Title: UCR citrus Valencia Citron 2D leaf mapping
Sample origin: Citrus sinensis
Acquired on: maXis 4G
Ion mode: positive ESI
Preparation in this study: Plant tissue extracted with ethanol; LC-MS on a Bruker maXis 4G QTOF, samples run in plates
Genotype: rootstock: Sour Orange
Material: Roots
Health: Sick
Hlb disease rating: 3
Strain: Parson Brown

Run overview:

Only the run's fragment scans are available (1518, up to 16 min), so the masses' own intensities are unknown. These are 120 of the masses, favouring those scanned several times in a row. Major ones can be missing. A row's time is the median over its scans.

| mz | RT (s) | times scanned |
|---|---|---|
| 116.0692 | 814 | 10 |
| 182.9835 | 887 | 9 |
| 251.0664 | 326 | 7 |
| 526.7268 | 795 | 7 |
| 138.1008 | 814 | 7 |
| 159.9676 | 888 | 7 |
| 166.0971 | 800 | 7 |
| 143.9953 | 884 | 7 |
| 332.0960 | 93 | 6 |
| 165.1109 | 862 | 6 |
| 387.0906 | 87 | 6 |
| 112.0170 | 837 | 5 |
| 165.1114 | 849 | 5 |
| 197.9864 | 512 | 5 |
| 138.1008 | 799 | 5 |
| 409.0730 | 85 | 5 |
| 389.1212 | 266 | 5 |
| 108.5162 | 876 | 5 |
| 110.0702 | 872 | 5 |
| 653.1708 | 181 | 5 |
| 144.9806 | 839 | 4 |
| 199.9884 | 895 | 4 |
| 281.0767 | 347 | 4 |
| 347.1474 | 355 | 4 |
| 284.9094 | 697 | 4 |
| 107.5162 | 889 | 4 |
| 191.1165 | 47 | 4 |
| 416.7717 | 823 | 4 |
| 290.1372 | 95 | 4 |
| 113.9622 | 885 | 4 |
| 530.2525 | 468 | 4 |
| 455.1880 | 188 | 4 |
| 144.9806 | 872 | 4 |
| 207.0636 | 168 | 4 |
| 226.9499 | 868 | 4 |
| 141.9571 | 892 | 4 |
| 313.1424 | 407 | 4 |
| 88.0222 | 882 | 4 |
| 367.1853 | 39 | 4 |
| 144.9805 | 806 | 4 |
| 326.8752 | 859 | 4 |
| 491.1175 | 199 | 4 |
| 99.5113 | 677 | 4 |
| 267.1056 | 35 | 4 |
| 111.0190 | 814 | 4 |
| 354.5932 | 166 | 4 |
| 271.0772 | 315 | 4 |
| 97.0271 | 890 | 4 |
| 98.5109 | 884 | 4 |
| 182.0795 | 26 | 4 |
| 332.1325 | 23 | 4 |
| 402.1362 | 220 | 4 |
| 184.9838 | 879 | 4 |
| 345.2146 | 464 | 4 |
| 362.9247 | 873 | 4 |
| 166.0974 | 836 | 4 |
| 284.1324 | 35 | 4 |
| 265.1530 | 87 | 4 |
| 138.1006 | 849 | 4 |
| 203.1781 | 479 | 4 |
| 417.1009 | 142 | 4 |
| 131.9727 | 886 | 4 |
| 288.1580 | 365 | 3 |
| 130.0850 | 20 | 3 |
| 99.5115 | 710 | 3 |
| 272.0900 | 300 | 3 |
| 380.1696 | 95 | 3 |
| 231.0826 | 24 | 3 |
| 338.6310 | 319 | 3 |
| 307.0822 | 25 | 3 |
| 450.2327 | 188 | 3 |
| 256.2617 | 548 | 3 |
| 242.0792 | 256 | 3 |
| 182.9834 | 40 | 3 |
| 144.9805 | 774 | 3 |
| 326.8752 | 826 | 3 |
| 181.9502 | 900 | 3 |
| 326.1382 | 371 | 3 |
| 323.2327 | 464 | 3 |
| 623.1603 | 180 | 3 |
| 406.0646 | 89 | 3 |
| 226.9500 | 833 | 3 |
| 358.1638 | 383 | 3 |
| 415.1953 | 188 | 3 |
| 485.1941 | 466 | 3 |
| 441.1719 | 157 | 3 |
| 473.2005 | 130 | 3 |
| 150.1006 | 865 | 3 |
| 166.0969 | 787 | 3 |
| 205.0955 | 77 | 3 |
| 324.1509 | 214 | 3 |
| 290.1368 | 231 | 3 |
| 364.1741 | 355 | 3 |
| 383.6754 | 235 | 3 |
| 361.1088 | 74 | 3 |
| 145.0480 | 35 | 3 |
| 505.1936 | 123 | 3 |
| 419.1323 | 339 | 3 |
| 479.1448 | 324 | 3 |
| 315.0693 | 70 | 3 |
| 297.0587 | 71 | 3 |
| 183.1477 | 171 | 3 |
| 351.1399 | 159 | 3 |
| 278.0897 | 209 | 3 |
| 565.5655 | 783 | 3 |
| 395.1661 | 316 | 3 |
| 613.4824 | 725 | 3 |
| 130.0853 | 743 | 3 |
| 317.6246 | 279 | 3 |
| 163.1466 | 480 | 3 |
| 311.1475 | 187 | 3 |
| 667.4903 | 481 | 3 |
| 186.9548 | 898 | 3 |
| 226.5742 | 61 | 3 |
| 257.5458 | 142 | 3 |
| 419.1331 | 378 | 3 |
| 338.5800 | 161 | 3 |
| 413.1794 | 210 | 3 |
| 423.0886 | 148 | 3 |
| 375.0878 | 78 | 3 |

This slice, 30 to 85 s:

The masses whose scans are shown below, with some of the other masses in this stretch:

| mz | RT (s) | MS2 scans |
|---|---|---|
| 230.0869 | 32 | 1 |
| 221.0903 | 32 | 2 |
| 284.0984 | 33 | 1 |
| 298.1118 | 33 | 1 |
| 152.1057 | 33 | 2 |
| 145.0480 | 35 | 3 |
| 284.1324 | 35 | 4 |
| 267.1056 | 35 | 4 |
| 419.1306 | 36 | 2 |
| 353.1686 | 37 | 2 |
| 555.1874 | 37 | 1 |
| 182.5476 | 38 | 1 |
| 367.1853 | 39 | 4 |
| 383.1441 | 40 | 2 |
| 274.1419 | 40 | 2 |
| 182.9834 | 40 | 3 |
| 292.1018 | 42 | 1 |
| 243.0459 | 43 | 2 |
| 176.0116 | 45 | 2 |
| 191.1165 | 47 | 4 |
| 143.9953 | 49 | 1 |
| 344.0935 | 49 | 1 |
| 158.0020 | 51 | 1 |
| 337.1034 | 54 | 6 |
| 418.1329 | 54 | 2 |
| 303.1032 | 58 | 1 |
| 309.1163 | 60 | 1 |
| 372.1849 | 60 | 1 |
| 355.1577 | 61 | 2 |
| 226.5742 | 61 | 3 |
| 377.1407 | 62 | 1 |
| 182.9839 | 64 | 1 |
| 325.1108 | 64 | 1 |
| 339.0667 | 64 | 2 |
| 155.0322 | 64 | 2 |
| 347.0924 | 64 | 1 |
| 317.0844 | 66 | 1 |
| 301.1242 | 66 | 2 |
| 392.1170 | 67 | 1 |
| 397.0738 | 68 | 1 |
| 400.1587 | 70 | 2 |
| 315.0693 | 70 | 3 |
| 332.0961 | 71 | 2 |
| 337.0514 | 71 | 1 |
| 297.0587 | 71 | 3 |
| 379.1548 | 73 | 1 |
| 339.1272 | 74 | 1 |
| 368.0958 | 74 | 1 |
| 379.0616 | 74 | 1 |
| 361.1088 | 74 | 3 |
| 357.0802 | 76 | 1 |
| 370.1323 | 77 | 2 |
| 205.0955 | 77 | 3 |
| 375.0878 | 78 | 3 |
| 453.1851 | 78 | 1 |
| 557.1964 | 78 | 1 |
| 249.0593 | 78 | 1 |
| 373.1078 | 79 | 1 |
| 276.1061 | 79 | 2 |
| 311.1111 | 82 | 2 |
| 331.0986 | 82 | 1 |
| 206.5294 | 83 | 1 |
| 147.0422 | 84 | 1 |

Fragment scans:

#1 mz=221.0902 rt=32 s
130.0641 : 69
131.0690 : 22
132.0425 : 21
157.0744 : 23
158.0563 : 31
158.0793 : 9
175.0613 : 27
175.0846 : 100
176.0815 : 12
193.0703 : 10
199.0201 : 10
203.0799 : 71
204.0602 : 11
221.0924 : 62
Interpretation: Likely formula C11H12N2O3 ([M+H]+, ion C11H13N2O3+). (p = 0.79).
Peak assignments: m/z 221.0924 C11H13N2O3+ (precursor) | m/z 203.0799 C11H11N2O2+ (loss of H2O) | m/z 175.0846 C10H11N2O+ (loss of CH2O2) | m/z 157.0744 C10H9N2+ (loss of CH2O2 + H2O) | m/z 132.0425 C8H6NO+ (loss of C3H7NO2) | m/z 130.0641 C9H8N+ (loss of C2H5NO3)

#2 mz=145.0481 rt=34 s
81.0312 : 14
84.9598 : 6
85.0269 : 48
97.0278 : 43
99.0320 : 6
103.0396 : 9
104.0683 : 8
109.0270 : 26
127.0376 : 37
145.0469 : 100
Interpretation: Ion formula C6H9O4+; adduct and structure open. (p = 1.00).
Peak assignments: m/z 127.0376 C6H7O3+ (loss of H2O) | m/z 109.0270 C6H5O2+ (loss of 2 H2O) | m/z 103.0396 C4H7O3+ (loss of C2H2O) | m/z 97.0278 C5H5O2+ (loss of CH4O2) | m/z 85.0269 C4H5O2+ (loss of C2H4O2)

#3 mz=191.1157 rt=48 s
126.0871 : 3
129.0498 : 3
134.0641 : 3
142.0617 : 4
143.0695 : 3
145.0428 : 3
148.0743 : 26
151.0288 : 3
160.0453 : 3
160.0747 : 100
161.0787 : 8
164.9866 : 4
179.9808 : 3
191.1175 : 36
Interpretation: Likely formula C11H14N2O ([M+H]+, ion C11H15N2O+). (p = 0.90). Class: Indoles and derivatives. This scan alone may not settle the call.
Structure candidates for C11H14N2O [M+H]+, most likely first: N-Methylserotonin, CNCCc1c[nH]c2ccc(O)cc12: 0.22 | Norpsilocin, CNCCc1c[nH]c2cccc(O)c12: 0.06 | alline, CN1CCC2(O)c3ccccc3NC12: 0.04 | none of these: 0.68
Peak assignments: m/z 191.1175 C11H15N2O+ (precursor) | m/z 160.0747 C10H10NO+ (loss of CH5N) | m/z 148.0743 C9H10NO+ (loss of C2H5N)

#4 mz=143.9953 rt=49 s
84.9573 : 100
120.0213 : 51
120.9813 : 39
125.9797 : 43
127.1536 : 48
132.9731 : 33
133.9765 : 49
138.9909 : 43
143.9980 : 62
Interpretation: Likely inorganic or metal-containing ion. This scan alone may not settle the call. (p = 0.71)

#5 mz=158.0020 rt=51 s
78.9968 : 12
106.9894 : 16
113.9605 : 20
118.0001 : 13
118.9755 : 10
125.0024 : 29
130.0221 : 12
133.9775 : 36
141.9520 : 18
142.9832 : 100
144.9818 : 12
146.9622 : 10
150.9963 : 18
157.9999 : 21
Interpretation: Likely inorganic or metal-containing ion. This scan alone may not settle the call. (p = 0.78)

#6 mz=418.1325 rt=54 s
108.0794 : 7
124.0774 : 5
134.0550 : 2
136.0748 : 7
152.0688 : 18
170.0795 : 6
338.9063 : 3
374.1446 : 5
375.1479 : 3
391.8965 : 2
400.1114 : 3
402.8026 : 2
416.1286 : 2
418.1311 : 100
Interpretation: Ion formula probably C17H24NO11+. (p = 0.68).
Structure candidates for C17H23NO11 [M+H]+, most likely first: Cc1ncc(COC2OC(COC(=O)CC(=O)O)C(O)C(O)C2O)c(CO)c1O: 0.38 | none of these: 0.62
Peak assignments: m/z 374.1446 C16H24NO9+ (loss of CO2) | m/z 170.0795 C8H12NO3+ | m/z 152.0688 C8H10NO2+ | m/z 136.0748 C8H10NO+ | m/z 124.0774 C7H10NO+ | m/z 108.0794 C7H10N+

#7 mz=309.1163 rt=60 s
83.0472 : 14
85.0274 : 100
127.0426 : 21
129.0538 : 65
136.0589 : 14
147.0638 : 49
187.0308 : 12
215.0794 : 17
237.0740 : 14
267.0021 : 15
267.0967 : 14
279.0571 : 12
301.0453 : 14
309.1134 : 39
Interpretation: Ion formula C12H21O9+; adduct and structure open. (p = 0.98).
Structure candidates, most likely first: Neohesperidose, CC1OC(OC2C(O)OC(CO)C(O)C2O)C(O)C(O)C1O as [M+H-H2O]+: 0.25 | OCC1OC(OC2C3COC2C(O)CO3)C(O)C(O)C1O as [M+H]+: 0.08 | Robinose, CC1OC(OCC2OC(O)C(O)C(O)C2O)C(O)C(O)C1O as [M+H-H2O]+: 0.04 | none of these: 0.63
Peak assignments: m/z 237.0740 C12H13O5+ | m/z 147.0638 C6H11O4+ (loss of C6H10O5) | m/z 129.0538 C6H9O3+ (loss of C6H12O6) | m/z 85.0274 C4H5O2+ | m/z 83.0472 C5H7O+

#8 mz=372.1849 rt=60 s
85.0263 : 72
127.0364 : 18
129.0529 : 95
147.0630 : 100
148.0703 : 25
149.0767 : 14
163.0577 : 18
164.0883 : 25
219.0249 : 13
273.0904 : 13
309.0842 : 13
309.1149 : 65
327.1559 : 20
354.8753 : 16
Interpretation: Ion formula C14H30NO10+; adduct and structure open. This scan alone may not settle the call. Some main peaks are unassigned, so the spectrum may be mixed.

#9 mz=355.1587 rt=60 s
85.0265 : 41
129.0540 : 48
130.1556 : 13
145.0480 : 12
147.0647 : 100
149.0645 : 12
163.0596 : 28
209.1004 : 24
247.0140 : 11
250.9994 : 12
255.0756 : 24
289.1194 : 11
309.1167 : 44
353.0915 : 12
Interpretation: Likely formula C14H26O10 ([M+H]+, ion C14H27O10+). (p = 0.74). Class: Organooxygen compounds.
Structure candidates for C14H26O10 [M+H]+, most likely first: Ethyl rutinoside, CCOC1OC(COC2OC(C)C(O)C(O)C2O)C(O)C(O)C1O: 0.21 | 3,6-di-O-methyl-glucopyranosyl-(1->4)-rhamnopyranose, COCC1OC(OC2C(C)OC(O)C(O)C2O)C(O)C(OC)C1O: 0.04 | CCOC1CC(O)C(OC2C(CO)OC(O)C(O)C2O)OC1CO: 0.04 | none of these: 0.71
Peak assignments: m/z 309.1167 C12H21O9+ (loss of C2H6O) | m/z 209.1004 C8H17O6+ (loss of C6H10O4) | m/z 163.0596 C6H11O5+ (loss of C8H16O5) | m/z 147.0647 C6H11O4+ | m/z 145.0480 C6H9O4+ | m/z 129.0540 C6H9O3+ | m/z 85.0265 C4H5O2+

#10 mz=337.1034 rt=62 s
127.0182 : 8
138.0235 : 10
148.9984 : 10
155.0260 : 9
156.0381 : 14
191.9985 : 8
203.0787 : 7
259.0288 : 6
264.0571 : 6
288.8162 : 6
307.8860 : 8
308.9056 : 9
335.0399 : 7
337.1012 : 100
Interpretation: Ion formula probably C18H18NaO5+. Another ion of the same compound would help confirm this.

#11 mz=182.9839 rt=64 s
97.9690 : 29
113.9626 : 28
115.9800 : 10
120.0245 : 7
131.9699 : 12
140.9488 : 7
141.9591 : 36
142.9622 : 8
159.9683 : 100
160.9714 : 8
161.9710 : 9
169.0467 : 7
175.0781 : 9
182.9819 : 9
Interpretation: Likely inorganic or metal-containing ion. (p = 0.80)

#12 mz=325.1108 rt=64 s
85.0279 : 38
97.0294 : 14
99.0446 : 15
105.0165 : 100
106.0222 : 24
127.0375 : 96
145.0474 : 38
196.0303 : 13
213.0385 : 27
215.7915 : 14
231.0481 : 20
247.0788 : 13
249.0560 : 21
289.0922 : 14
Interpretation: Ion formula probably C12H21O10+. (p = 0.83).
Peak assignments: m/z 289.0922 C12H17O8+ (loss of 2 H2O) | m/z 247.0788 C10H15O7+ (loss of C2H6O3) | m/z 231.0481 C9H11O7+ | m/z 213.0385 C9H9O6+ | m/z 127.0375 C6H7O3+ (loss of C6H14O7) | m/z 105.0165 C3H5O4+ | m/z 99.0446 C5H7O2+ | m/z 97.0294 C5H5O2+ | m/z 85.0279 C4H5O2+

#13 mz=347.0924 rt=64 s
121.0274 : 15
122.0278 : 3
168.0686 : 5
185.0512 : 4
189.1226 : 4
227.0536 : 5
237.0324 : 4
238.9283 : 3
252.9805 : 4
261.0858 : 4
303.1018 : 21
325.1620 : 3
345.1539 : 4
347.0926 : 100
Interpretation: Ion formula C12H20NaO10+; adduct and structure open. Another ion of the same compound would help confirm this.

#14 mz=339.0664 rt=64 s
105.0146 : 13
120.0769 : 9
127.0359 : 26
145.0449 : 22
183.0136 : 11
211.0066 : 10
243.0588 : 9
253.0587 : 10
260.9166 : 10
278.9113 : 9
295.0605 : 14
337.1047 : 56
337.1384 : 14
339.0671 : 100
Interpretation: Ion formula probably C13H16NaO9+. Another ion of the same compound would help confirm this.

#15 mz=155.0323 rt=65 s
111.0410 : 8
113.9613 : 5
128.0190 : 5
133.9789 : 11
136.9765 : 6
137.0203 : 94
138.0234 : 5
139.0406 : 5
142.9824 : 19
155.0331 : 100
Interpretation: Ion formula probably C7H7O4+. This scan alone may not settle the call.

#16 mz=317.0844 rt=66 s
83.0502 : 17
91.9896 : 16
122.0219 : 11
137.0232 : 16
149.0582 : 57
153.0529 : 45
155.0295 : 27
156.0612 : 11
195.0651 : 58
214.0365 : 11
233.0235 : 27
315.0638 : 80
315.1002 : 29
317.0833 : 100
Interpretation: Mass differences fit C6H12O6 to 137.0232.

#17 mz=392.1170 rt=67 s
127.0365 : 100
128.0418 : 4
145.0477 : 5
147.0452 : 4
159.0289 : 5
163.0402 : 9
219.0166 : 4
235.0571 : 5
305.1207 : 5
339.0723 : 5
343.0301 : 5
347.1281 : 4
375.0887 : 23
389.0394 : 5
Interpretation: Likely formula C15H18O11 ([M+NH4]+, ion C15H22NO11+). Some main peaks are unassigned, so the spectrum may be mixed.

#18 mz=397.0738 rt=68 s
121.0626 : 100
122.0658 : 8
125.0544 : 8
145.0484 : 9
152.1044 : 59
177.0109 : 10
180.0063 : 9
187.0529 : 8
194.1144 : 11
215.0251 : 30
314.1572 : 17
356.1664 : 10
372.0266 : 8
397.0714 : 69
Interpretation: Appears at about the same time as scan 17, and the two masses fit one molecule, C15H18O11, as [M+NH4]+ there and [M+Na]+ here. So this ion is probably C15H18NaO11+.

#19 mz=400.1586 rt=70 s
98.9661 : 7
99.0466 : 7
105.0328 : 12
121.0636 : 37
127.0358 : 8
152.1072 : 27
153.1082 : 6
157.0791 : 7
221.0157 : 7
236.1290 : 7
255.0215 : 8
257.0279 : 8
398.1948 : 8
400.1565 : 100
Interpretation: Ion formula C18H26NO9+; adduct and structure open. This scan alone may not settle the call.

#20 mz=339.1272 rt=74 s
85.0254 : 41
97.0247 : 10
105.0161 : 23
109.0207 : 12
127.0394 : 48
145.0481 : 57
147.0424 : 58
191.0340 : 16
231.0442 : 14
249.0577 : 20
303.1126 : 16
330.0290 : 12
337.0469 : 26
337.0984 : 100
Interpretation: Ion formula probably C13H23O10+.

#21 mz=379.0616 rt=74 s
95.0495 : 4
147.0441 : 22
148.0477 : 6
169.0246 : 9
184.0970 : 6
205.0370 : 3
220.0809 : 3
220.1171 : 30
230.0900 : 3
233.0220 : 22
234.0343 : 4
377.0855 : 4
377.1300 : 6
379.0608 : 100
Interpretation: Ion formula probably C15H16NaO10+. This scan alone may not settle the call. (p = 0.79).
Structure candidates for C15H16O10 [M+Na]+, most likely first: Coumaroyl + C6H9O8, O=C(C=Cc1ccc(O)cc1)OC(C(=O)O)C(O)C(O)C(O)C(=O)O: 0.15 | none of these: 0.85
Peak assignments: m/z 379.0608 C15H16NaO10+ (precursor) | m/z 169.0246 C9H6NaO2+ | m/z 147.0441 C9H7O2+ | m/z 95.0495 C6H7O+

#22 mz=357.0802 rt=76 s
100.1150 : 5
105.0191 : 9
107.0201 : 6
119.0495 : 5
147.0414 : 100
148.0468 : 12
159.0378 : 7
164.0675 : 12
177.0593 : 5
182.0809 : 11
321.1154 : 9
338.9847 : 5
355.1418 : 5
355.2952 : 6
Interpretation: Ion formula C15H17O10+; adduct and structure open. This scan alone may not settle the call. Some main peaks are unassigned, so the spectrum may be mixed.

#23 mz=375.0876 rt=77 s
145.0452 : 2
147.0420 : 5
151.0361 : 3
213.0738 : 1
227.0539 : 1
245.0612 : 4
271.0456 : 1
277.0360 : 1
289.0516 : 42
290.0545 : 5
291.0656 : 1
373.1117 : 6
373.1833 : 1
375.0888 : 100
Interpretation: Likely formula C13H20O11 ([M+Na]+, ion C13H20NaO11+). (p = 0.85).
Structure candidates for C13H20O11 [M+Na]+, most likely first: CC(C)(OC1OC(COC(=O)CC(=O)O)C(O)C(O)C1O)C(=O)O (in silico): 0.15 | none of these: 0.85
Peak assignments: m/z 375.0888 C13H20NaO11+ (precursor) | m/z 289.0516 C9H14NaO9+ (loss of C4H6O2) | m/z 245.0612 C8H14NaO7+ (loss of C5H6O4) | m/z 151.0361 C6H8NaO3+ | m/z 145.0452 C4H10NaO4+

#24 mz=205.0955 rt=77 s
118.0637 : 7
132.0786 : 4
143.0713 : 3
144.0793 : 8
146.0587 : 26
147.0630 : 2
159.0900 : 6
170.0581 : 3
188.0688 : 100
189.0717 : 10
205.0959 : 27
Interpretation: Level 2: Tryptophan | C11H12N2O2 | [M+H]+ | C(=O)(O)C(N)Cc1c[nH]c2ccccc12 Alternative with the same formula: O=C(O)CNCc1c[nH]c2ccccc12. Belongs to Indoles and derivatives.
Peak assignments: m/z 205.0959 C11H13N2O2+ (precursor) | m/z 188.0688 C11H10NO2+ (loss of NH3) | m/z 170.0581 C11H8NO+ (loss of H2O + NH3) | m/z 159.0900 C10H11N2+ (loss of CH2O2) | m/z 146.0587 C9H8NO+ (loss of C2H5NO) | m/z 144.0793 C10H10N+ (loss of CH3NO2) | m/z 118.0637 C8H8N+ (loss of C3H5NO2)

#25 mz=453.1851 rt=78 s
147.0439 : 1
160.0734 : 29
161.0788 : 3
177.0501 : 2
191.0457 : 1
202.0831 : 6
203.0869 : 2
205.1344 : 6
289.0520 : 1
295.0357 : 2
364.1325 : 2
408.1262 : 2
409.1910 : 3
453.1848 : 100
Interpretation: Likely formula C21H28N2O9 ([M+H]+, ion C21H29N2O9+). This scan alone may not settle the call. (p = 0.90).
Structure candidates for C21H28N2O9 [M+H]+, most likely first: CN(C)CCc1c[nH]c2ccc(OC3OC(COC(=O)CC(=O)O)C(O)C(O)C3O)cc12 (in silico): 0.10 | CN(C)CCc1c[nH]c2cccc(OC3OC(COC(=O)CC(=O)O)C(O)C(O)C3O)c12 (in silico): 0.05 | none of these: 0.85
Peak assignments: m/z 453.1848 C21H29N2O9+ (precursor) | m/z 408.1262 C19H22NO9+ (loss of C2H7N) | m/z 289.0520 C11H13O9+ (loss of C10H16N2) | m/z 205.1344 C12H17N2O+ | m/z 191.0457 C9H7N2O3+ | m/z 177.0501 C5H9N2O5+ | m/z 147.0439 C9H7O2+

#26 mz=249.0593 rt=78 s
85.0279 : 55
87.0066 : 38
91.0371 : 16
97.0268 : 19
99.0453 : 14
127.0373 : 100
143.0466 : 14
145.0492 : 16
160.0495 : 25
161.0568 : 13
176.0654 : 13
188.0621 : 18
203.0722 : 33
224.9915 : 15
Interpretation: Comes out with scan 24, and together they fit one molecule, C11H12N2O2, as [M+H]+ there and [M+2Na-H]+ here. Going by this scan only: Mass differences fit C6H10O5 to 87.0066. By mass alone: 91.0371 C3H7O3+, 87.0066 C3H3O3+.

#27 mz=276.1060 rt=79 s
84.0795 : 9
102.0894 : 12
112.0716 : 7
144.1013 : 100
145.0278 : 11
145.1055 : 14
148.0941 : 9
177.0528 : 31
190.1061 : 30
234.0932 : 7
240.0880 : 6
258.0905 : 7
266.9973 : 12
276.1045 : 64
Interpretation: Ion formula C11H18NO7+; adduct and structure open. This scan alone may not settle the call. (p = 0.90).
Peak assignments: m/z 276.1045 C11H18NO7+ (precursor) | m/z 240.0880 C11H14NO5+ (loss of 2 H2O) | m/z 190.1061 C8H16NO4+ (loss of C3H2O3) | m/z 177.0528 C10H9O3+ | m/z 145.0278 C9H5O2+ | m/z 144.1013 C7H14NO2+ (loss of C4H4O5) | m/z 102.0894 C5H12NO+ (loss of C6H6O6) | m/z 84.0795 C5H10N+ (loss of C6H8O7)

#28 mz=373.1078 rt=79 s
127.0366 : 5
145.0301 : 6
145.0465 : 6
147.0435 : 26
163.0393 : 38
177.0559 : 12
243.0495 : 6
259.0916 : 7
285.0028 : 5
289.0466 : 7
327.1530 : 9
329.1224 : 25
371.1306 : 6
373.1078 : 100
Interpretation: Ion formula probably C14H22NaO10+. This scan alone may not settle the call. (p = 0.85).
Peak assignments: m/z 373.1078 C14H22NaO10+ (precursor) | m/z 329.1224 C13H22NaO8+ (loss of CO2) | m/z 177.0559 C10H9O3+ | m/z 163.0393 C9H7O3+ | m/z 147.0435 C9H7O2+ | m/z 145.0465 C4H10NaO4+ | m/z 145.0301 C9H5O2+ | m/z 127.0366 C4H8NaO3+

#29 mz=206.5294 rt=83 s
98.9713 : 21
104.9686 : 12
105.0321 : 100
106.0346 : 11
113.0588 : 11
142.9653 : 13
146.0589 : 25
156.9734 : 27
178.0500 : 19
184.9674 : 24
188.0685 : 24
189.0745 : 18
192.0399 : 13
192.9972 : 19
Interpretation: No annotation.

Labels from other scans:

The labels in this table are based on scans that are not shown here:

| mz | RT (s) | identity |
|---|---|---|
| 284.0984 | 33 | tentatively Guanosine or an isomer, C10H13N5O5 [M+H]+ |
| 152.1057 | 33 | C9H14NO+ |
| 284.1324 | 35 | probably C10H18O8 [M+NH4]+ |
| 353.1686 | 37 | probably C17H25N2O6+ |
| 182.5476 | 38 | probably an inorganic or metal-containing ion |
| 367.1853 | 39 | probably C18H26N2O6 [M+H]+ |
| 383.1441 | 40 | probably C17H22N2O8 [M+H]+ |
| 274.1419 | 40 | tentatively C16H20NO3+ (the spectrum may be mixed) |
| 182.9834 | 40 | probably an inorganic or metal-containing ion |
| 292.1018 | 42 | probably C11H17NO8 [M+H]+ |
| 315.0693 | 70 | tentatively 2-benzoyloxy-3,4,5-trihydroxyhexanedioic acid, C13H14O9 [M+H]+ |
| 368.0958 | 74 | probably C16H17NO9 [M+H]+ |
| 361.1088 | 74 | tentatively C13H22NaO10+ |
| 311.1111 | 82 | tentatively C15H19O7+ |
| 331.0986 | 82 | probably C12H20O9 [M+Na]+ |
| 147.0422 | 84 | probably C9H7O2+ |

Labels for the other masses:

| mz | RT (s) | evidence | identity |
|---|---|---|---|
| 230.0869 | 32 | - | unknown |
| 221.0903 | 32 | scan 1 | probably C11H12N2O3 [M+H]+ |
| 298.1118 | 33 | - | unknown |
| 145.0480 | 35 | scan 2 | C6H9O4+ |
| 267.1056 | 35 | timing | probably [M+H]+ of the molecule that gives 284.1324 (C10H18O8) |
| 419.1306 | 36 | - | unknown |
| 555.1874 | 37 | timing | probably [2M+Na]+ of the molecule that gives 284.1324 (C10H18O8) |
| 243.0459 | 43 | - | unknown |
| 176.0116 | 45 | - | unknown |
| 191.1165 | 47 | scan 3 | probably C11H14N2O [M+H]+ |
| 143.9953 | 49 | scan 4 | probably an inorganic or metal-containing ion |
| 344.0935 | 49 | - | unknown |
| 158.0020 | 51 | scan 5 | probably an inorganic or metal-containing ion |
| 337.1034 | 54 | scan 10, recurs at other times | tentatively C18H18NaO5+ (perhaps background, or a peak's tail) |
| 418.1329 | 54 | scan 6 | tentatively C17H24NO11+ |
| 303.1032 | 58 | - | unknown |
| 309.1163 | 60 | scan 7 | C12H21O9+ |
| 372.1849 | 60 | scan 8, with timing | probably [M+NH4]+ of the molecule that gives 355.1577 (C14H26O10) |
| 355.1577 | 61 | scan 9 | probably C14H26O10 [M+H]+ |
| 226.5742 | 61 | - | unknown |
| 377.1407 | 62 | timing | probably [M+Na]+ of the molecule that gives 355.1577 (C14H26O10) |
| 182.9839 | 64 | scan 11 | probably an inorganic or metal-containing ion |
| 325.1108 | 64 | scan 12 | tentatively C12H21O10+ |
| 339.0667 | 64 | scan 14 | tentatively C13H16NaO9+ |
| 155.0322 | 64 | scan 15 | tentatively C7H7O4+ |
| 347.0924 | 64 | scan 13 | probably C12H20NaO10+ |
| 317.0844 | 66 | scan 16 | unknown |
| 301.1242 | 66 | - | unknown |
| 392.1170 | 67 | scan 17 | probably C15H18O11 [M+NH4]+ (the spectrum may be mixed) |
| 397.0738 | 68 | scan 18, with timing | probably [M+Na]+ of the molecule that gives 392.1170 (C15H18O11) |
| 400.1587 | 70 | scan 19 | probably C18H26NO9+ |
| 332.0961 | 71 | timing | probably [M+NH4]+ of the molecule that gives 315.0693 (C13H14O9) |
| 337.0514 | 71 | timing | probably [M+Na]+ of the molecule that gives 315.0693 (C13H14O9) |
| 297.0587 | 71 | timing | probably [M+H-H2O]+ of the molecule that gives 315.0693 (C13H14O9) |
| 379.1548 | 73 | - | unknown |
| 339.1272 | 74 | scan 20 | tentatively C13H23O10+ |
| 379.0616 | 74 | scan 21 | tentatively C15H16NaO10+ |
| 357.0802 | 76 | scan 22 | probably C15H17O10+ (the spectrum may be mixed) |
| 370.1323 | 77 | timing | probably [M+NH4]+ of the molecule that gives 375.0878 (C13H20O11) |
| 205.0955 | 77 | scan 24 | putatively Tryptophan or an isomer, C11H12N2O2 [M+H]+ |
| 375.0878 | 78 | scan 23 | probably C13H20O11 [M+Na]+ |
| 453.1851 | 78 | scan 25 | probably C21H28N2O9 [M+H]+ |
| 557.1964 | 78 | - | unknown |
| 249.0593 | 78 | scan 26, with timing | probably [M+2Na-H]+ of the molecule that gives 205.0955 (putatively Tryptophan or an isomer) |
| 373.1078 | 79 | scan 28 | tentatively C14H22NaO10+ |
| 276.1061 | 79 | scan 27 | probably C11H18NO7+ |
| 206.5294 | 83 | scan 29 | unknown |

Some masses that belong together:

- At 35 s, 3 masses probably come from one molecule, C10H18O8: 284.1324 [M+NH4]+, 267.1056 [M+H]+ and 555.1874 [2M+Na]+.
- At 61 s, 3 masses probably come from one molecule, C14H26O10: 355.1577 [M+H]+, 377.1407 [M+Na]+ and 372.1849 [M+NH4]+.
- At 67 s, 2 masses probably come from one molecule, C15H18O11: 392.1170 [M+NH4]+ and 397.0738 [M+Na]+.
- At 70 s, 4 masses probably come from one molecule, tentatively 2-benzoyloxy-3,4,5-trihydroxyhexanedioic acid (C13H14O9): 315.0693 [M+H]+, 337.0514 [M+Na]+, 332.0961 [M+NH4]+ and 297.0587 [M+H-H2O]+.
- At 77 s, 2 masses probably come from one molecule, putatively Tryptophan or an isomer (C11H12N2O2): 205.0955 [M+H]+ and 249.0593 [M+2Na-H]+.
- At 78 s, 2 masses probably come from one molecule, C13H20O11: 375.0878 [M+Na]+ and 370.1323 [M+NH4]+.